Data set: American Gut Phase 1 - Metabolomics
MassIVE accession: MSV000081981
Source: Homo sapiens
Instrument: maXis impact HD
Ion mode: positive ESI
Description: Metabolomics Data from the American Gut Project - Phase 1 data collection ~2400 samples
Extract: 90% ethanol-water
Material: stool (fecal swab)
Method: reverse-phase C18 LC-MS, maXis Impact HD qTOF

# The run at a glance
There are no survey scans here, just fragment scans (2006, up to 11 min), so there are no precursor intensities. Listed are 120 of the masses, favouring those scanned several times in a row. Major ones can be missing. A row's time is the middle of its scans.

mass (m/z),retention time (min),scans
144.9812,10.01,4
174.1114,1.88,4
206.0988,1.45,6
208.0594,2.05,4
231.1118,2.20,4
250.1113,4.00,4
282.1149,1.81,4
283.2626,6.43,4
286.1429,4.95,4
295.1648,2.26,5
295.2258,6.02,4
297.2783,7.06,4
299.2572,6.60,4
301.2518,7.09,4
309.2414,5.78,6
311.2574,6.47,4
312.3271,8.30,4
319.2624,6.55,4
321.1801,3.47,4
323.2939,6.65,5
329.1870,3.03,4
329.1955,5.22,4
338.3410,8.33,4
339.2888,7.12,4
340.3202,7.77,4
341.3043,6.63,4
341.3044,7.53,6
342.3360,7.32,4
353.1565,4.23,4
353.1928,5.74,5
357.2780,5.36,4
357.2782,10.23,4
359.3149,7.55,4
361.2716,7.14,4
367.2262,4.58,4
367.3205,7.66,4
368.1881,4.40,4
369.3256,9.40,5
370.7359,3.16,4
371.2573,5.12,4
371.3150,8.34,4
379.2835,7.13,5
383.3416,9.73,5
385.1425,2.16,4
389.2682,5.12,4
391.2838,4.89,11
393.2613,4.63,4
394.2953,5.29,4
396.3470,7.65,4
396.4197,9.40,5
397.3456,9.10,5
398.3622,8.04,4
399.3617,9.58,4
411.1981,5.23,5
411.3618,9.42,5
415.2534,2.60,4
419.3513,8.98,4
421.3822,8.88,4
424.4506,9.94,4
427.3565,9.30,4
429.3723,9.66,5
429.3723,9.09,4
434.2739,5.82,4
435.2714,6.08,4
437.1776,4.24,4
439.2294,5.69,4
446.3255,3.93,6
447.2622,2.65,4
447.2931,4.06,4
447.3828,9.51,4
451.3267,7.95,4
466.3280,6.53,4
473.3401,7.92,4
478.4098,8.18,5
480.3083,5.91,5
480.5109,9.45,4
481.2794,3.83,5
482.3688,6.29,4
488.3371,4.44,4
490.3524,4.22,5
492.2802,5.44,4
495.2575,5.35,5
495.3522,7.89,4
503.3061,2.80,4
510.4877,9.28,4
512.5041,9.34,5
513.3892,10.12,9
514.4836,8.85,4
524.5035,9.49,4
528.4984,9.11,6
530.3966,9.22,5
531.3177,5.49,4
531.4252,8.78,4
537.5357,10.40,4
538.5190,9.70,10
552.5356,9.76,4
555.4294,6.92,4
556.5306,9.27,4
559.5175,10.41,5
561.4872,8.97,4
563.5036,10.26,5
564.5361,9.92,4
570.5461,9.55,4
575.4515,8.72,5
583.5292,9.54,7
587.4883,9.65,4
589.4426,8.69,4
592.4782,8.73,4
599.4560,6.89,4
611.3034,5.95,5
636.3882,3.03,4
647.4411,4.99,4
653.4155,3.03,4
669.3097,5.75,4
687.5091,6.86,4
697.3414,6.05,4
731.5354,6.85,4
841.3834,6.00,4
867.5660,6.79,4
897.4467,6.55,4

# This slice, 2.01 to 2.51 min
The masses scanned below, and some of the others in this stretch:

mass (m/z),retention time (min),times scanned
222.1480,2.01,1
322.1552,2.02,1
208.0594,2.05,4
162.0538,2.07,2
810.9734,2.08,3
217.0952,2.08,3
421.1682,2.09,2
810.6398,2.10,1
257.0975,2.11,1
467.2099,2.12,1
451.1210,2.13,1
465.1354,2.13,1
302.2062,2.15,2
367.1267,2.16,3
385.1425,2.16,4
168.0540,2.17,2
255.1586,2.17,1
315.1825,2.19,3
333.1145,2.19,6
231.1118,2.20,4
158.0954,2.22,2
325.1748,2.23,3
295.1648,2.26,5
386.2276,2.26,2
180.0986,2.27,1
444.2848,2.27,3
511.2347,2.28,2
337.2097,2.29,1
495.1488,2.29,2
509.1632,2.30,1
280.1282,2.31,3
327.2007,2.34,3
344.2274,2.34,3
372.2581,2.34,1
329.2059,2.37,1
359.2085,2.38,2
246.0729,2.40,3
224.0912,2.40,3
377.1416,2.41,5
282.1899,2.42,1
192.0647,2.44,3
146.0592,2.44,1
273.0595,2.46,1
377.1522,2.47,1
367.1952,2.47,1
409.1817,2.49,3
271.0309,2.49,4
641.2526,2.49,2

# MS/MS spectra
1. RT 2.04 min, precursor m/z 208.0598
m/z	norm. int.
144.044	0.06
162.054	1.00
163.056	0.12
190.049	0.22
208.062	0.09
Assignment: Ion C10H10NO4+, likely [M+H]+ of C10H9NO4; structure open.
Candidates for C10H9NO4 [M+H]+, with the chance of each:
8% 2-(6-hydroxy-2-oxo-1,3-dihydroindol-3-yl)acetic acid, O=C(O)CC1C(=O)Nc2cc(O)ccc21
7% 2-(7-hydroxy-2-oxo-1,3-dihydroindol-3-yl)acetic acid, O=C(O)CC1C(=O)Nc2c(O)cccc21
5% 2-(5-hydroxy-2-oxo-1,3-dihydroindol-3-yl)acetic acid, O=C(O)CC1C(=O)Nc2ccc(O)cc21 (in silico)
80% other
Fragment ions:
190.049 C10H8NO3+
162.054 C9H8NO2+
144.044 C9H6NO+

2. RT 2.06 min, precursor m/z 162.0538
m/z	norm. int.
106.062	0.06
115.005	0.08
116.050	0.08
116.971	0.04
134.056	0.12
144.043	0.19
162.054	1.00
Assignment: The ion is C9H8NO2+. A better scan would help confirm this.

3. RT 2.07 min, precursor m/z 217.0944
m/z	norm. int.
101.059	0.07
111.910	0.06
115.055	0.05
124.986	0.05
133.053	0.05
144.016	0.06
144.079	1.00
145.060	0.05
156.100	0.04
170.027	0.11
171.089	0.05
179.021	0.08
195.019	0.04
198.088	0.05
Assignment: Tentative composition C10H14N2NaO2+. A better scan would help confirm this.
Fragment ions:
171.089 C9H12N2Na+
144.079 C10H10N+
115.055 C9H7+
101.059 C5H9O2+

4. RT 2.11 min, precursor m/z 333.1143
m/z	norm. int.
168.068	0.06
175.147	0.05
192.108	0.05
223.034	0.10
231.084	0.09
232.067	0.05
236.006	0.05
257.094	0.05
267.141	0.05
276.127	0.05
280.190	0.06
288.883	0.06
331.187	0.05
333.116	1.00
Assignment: Tentative composition C12H22NaO9+. A better scan would help confirm this.

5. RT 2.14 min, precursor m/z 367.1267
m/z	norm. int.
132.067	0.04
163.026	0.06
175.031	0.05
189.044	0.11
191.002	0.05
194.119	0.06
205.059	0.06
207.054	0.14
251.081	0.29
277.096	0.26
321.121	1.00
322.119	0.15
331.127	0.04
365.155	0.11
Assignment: Ion C18H18F3N2O3+, likely [M+H]+ of C18H17F3N2O3; structure open. A better scan would help confirm this.
Candidates for C18H17F3N2O3 [M+H]+, with the chance of each:
25% Ridogrel, O=C(O)CCCCON=C(c1cccnc1)c1cccc(C(F)(F)F)c1
75% other
Fragment ions:
321.121 C17H16F3N2O+
277.096 C14H14FN2O3+
207.054 C10H8FN2O2+

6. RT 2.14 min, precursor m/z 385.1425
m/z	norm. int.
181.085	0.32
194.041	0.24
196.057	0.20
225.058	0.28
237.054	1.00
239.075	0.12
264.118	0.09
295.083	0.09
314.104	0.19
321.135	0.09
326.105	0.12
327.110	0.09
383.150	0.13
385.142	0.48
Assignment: Tentative composition C17H25N2O6S+. A better scan would help confirm this.
Fragment ions:
385.142 precursor
326.105 C15H20NO5S+
314.104 C14H20NO5S+
225.058 C11H13O3S+
181.085 C10H13O3+

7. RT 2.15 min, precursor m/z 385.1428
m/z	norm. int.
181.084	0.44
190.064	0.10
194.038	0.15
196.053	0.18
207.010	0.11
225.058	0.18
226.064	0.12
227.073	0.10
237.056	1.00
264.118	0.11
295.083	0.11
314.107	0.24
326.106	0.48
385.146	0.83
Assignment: Formula candidates: C17H25N2O6S+, score 0.29.

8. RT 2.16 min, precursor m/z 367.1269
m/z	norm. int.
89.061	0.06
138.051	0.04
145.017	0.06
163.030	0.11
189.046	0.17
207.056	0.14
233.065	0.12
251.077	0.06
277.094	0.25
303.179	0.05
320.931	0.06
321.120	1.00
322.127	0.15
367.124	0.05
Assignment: Ion C18H18F3N2O3+, likely [M+H]+ of C18H17F3N2O3; structure open. A better scan would help confirm this.
Candidates for C18H17F3N2O3 [M+H]+, with the chance of each:
25% Ridogrel, O=C(O)CCCCON=C(c1cccnc1)c1cccc(C(F)(F)F)c1
75% other
Fragment ions:
367.124 precursor
321.120 C17H16F3N2O+
251.077 C13H10F3N2+
138.051 C5H7F3N+

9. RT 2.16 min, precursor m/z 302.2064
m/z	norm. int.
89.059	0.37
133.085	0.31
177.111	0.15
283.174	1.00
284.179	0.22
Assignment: Probably not a sample metabolite as such: magnesium adduct ion, MgC16H31O2Na+.

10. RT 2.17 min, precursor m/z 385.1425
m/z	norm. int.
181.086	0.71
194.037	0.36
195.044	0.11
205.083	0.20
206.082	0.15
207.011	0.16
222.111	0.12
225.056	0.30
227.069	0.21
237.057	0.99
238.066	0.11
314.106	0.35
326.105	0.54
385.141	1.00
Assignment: Tentative composition C17H25N2O6S+.
Fragment ions:
385.141 precursor
326.105 C15H20NO5S+
238.066 C15H12NS+
237.057 C12H13O3S+
225.056 C11H13O3S+
222.111 C12H16NO3+
207.011 C10H7O3S+
205.083 C12H13O3+
181.086 C10H13O3+

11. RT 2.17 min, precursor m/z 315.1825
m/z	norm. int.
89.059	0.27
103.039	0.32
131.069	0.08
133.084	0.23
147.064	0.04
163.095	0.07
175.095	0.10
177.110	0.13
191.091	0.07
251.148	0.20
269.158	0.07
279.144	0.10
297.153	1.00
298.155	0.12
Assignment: Probably not a sample metabolite as such: magnesium adduct ion, MgC15H31O3S+.

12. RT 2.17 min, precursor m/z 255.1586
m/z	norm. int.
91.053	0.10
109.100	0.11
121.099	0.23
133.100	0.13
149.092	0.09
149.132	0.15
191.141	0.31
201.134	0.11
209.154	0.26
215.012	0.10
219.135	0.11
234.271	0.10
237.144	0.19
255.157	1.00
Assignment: The ion is C14H23O4+.

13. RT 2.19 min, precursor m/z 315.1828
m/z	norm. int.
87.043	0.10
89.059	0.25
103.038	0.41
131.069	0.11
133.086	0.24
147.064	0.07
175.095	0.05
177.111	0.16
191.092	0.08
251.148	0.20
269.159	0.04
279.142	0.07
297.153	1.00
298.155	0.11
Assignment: Probably not a sample metabolite as such: magnesium adduct ion, MgC15H31O3S+.

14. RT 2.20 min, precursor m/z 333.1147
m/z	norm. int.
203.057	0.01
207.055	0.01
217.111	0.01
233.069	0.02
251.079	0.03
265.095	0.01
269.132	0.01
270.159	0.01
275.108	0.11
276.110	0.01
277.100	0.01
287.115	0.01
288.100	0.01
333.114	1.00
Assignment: Tentative composition C12H22NaO9+. A better scan would help confirm this.

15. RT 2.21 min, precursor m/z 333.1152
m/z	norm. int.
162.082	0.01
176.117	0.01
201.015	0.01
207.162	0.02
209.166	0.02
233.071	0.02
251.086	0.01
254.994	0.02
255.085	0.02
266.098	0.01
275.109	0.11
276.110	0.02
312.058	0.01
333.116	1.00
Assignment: Tentative composition C12H22NaO9+. A better scan would help confirm this.
Fragment ions:
333.116 precursor
255.085 C12H15O6+

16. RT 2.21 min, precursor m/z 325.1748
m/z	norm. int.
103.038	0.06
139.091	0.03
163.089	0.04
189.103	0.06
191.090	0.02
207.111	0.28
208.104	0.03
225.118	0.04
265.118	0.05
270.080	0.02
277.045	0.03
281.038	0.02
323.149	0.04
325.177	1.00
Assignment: Ion C16H25N2O5+, likely [M+H]+ of C16H24N2O5; structure open. A better scan would help confirm this.
Fragment ions:
325.177 precursor
265.118 C13H17N2O4+
207.111 C11H15N2O2+
191.090 C8H15O5+
189.103 C11H13N2O+
103.038 C4H7O3+

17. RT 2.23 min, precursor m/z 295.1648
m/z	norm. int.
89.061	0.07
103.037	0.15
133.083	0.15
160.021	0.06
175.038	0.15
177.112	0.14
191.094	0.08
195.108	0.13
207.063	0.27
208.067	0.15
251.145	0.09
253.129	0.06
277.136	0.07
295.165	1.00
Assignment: The ion is C15H23N2O4+. A better scan would help confirm this.

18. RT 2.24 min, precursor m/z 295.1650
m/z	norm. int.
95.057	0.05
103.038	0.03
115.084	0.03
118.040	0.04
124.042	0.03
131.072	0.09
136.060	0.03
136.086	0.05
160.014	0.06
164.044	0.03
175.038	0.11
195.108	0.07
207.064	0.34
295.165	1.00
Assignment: Ion C15H23N2O4+, likely [M+H]+ of C15H22N2O4; structure open.
Candidates for C15H22N2O4 [M+H]+, with the chance of each:
43% Sinapoylputrescine, COc1cc(C=CC(=O)NCCCCN)cc(OC)c1O
5% COc1cc(O)cc(OC)c1C=CC(=O)NCCCCN
3% COc1cc(C=CC(=O)NCCCCN)cc(O)c1OC (in silico)
49% other
Fragment ions:
295.165 precursor
207.064 C11H11O4+
136.060 C4H10NO4+
115.084 C5H11N2O+
103.038 C4H7O3+

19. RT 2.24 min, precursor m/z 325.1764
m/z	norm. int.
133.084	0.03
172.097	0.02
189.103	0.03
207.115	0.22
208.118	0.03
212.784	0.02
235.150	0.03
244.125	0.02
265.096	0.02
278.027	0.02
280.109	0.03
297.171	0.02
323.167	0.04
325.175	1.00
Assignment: Tentative composition C16H25N2O5+. A better scan would help confirm this.

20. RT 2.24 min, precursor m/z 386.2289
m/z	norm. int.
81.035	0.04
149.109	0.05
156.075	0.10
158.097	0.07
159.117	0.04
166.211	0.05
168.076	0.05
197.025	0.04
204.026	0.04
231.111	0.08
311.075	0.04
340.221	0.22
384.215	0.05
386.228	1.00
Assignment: Losses from the precursor: CH2O2 to 340.221. Small ions: 159.117 C12H15+.

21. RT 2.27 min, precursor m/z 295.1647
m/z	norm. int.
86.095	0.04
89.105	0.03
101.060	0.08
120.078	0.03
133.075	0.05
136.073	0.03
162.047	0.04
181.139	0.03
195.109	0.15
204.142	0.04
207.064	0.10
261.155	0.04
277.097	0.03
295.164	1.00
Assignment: The ion is C15H23N2O4+. A better scan would help confirm this.

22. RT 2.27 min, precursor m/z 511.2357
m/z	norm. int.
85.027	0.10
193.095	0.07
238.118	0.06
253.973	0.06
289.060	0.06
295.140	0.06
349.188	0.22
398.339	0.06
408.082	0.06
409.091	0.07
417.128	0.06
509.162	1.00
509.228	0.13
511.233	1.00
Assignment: The ion is C20H40NaO13+. This ion alone may not settle the call.

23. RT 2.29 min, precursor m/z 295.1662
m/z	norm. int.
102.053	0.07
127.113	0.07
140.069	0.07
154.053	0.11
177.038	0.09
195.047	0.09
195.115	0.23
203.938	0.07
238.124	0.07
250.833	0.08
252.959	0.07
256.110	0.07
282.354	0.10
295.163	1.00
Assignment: The ion is C15H23N2O4+. A better scan would help confirm this.

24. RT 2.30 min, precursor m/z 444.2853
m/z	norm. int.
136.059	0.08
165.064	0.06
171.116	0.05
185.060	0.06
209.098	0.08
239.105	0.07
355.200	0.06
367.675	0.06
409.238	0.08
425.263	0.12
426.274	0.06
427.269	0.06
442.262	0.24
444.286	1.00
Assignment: Losses from the precursor: H2O to 426.274. Small ions: 171.116 C13H15+.

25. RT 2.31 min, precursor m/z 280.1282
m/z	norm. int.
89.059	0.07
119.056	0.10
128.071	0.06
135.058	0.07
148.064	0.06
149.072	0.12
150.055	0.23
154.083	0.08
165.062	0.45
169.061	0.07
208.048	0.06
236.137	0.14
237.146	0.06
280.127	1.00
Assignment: The ion is C13H18N3O4+. A better scan would help confirm this.
Candidates for C13H17N3O4 [M+H]+, with the chance of each:
10% Cc1ncc(CO)c(C=NN2CCCC2C(=O)O)c1O (in silico)
90% other
Fragment ions:
280.127 precursor
236.137 C12H18N3O2+
169.061 C7H9N2O3+
154.083 C3H12N3O4+
150.055 C8H8NO2+
89.059 C4H9O2+

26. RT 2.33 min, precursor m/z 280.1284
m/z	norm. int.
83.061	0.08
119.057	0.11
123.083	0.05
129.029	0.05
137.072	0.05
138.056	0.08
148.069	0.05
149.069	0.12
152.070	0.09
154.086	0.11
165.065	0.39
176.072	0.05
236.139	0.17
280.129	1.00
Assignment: [M+H]+ of C13H17N3O4; a weak lead is Gly-Gly-Phe, NCC(=O)NCC(=O)NC(Cc1ccccc1)C(=O)O or something close to it. Likely class: Carboxylic acids and derivatives. A better scan would help confirm this.
Fragment ions:
280.129 precursor
236.139 C12H18N3O2+
165.065 C8H9N2O2+
154.086 C8H12NO2+
152.070 C8H10NO2+
129.029 C4H5N2O3+
83.061 C4H7N2+

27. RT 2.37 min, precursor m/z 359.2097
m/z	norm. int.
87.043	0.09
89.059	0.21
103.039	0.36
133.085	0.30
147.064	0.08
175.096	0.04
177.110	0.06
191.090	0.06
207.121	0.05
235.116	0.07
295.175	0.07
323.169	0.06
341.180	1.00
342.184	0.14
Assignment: Probably not a sample metabolite as such: magnesium adduct ion, MgC17H35O4S+.

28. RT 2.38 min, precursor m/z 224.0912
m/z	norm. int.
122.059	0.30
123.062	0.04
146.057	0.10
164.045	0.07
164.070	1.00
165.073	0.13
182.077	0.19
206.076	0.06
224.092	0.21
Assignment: Tentative composition C11H14NO4+. A better scan would help confirm this.
Fragment ions:
224.092 precursor
164.070 C9H10NO2+
122.059 C7H8NO+

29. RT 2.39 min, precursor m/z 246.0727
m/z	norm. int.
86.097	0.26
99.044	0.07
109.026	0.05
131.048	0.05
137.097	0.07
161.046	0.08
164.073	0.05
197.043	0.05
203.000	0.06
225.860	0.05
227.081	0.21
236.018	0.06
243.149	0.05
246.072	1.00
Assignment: Tentative composition C11H13NNaO4+. This ion alone may not settle the call.

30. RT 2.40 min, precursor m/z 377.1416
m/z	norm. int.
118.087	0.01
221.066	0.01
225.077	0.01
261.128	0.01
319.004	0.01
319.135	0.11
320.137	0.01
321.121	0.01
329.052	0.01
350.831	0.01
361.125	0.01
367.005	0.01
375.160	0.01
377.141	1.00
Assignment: Tentative composition C14H26NaO10+. A better scan would help confirm this.
Fragment ions:
377.141 precursor
261.128 C10H22NaO6+
221.066 C8H13O7+

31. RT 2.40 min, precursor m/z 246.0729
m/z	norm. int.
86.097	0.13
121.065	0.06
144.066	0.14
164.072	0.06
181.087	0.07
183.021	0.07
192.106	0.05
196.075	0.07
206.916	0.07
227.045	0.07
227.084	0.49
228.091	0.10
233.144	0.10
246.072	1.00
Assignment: The ion is C11H13NNaO4+. This ion alone may not settle the call.

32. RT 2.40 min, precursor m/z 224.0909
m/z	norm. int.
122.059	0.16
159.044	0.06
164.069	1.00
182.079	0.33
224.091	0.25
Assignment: Ion C11H14NO4+, likely [M+H]+ of C11H13NO4; structure open. Likely class: Phenylpropanoic acids.
Candidates for C11H13NO4 [M+H]+, with the chance of each:
26% 3-(3-acetamido-4-hydroxyphenyl)propanoic acid, CC(=O)Nc1cc(CCC(=O)O)ccc1O
74% other
Fragment ions:
224.091 precursor
182.079 C9H12NO3+
164.069 C9H10NO2+
159.044 C10H7O2+
122.059 C7H8NO+

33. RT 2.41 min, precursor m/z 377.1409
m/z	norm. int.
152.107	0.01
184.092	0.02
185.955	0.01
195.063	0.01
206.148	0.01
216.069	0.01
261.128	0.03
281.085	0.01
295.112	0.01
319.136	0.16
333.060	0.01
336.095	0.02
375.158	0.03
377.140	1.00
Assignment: Tentative composition C14H26NaO10+. A better scan would help confirm this.
Fragment ions:
377.140 precursor
261.128 C10H22NaO6+

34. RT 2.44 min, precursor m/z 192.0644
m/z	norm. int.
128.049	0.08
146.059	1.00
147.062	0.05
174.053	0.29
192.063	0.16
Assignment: [M+H]+ of C10H9NO3, probably (2-oxo-2,3-dihydro-1H-indol-3-yl)acetic acid, O=C(O)CC1C(O)=Nc2ccccc21.
Candidates for C10H9NO3 [M+H]+, with the chance of each:
78% (2-oxo-2,3-dihydro-1H-indol-3-yl)acetic acid, O=C(O)CC1C(O)=Nc2ccccc21
3% 4-hydroxy-1,2-dihydroquinoline-2-carboxylic acid, O=C(O)C1C=C(O)c2ccccc2N1
19% other
Fragment ions:
192.063 precursor
174.053 C10H8NO2+
146.059 C9H8NO+
128.049 C9H6N+

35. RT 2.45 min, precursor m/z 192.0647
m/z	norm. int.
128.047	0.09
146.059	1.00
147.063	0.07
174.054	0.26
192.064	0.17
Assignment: [M+H]+ of C10H9NO3, probably (2-oxo-2,3-dihydro-1H-indol-3-yl)acetic acid, O=C(O)CC1C(O)=Nc2ccccc21. Likely class: Indoles and derivatives.
Candidates for C10H9NO3 [M+H]+, with the chance of each:
78% (2-oxo-2,3-dihydro-1H-indol-3-yl)acetic acid, O=C(O)CC1C(O)=Nc2ccccc21
3% 4-hydroxy-1,2-dihydroquinoline-2-carboxylic acid, O=C(O)C1C=C(O)c2ccccc2N1
19% other
Fragment ions:
192.064 precursor
174.054 C10H8NO2+
146.059 C9H8NO+

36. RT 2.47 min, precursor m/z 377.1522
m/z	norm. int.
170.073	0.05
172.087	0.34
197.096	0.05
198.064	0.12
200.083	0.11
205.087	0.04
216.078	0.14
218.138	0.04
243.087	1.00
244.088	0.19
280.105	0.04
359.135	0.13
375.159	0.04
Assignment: Formula candidates: C19H25N2O4S+, score 0.33.

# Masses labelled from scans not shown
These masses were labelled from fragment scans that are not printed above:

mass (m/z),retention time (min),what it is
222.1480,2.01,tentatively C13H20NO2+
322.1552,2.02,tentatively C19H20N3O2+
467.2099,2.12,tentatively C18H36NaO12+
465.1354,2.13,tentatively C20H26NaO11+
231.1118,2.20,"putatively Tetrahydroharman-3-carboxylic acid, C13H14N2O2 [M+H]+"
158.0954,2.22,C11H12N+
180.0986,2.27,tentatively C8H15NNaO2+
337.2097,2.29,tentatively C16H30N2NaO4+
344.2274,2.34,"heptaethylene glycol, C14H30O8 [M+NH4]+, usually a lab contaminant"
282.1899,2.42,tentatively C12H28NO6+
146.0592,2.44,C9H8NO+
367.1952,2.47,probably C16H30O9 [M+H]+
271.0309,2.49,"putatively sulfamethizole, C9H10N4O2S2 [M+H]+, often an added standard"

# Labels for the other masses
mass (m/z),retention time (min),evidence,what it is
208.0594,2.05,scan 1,probably C10H9NO4 [M+H]+
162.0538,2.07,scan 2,probably C9H8NO2+
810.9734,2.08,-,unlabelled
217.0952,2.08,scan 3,tentatively C10H14N2NaO2+
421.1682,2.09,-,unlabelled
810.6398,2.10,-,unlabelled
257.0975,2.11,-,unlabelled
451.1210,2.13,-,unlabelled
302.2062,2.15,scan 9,probably a magnesium adduct ion
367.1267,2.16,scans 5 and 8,probably C18H17F3N2O3 [M+H]+
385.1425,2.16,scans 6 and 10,tentatively C17H25N2O6S+
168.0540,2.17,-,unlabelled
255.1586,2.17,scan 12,probably C14H23O4+
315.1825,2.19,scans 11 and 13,"probably a magnesium adduct ion, in a PEG-type series, so probably a contaminant"
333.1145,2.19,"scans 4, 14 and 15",tentatively C12H22NaO9+
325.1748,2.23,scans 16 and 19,probably C16H24N2O5 [M+H]+
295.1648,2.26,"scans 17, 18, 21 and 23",probably C15H22N2O4 [M+H]+
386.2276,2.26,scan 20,unlabelled
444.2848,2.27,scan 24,unlabelled
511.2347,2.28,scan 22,probably C20H40NaO13+
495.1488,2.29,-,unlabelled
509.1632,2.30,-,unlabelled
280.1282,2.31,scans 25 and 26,"tentatively Gly-Gly-Phe or an isomer, C13H17N3O4 [M+H]+"
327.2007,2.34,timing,"probably [M+H]+ of the molecule that gives 344.2274 (heptaethylene glycol), usually a lab contaminant"
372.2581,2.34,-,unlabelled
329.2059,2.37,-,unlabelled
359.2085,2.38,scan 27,"probably a magnesium adduct ion, in a PEG-type series, so probably a contaminant"
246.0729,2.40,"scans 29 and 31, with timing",probably [M+Na]+ of the molecule that gives 224.0912 (C11H13NO4)
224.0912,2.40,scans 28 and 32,probably C11H13NO4 [M+H]+
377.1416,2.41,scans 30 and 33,tentatively C14H26NaO10+
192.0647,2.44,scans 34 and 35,"likely (2-oxo-2,3-dihydro-1H-indol-3-yl)acetic acid, C10H9NO3 [M+H]+"
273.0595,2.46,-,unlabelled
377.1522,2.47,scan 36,unlabelled
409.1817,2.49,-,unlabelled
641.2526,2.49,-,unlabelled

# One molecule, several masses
- At 2.34 min, 2 masses probably come from one molecule, heptaethylene glycol (C14H30O8), usually a lab contaminant: 344.2274 [M+NH4]+ and 327.2007 [M+H]+.
- At 2.40 min, 2 masses probably come from one molecule, C11H13NO4: 224.0912 [M+H]+ and 246.0729 [M+Na]+.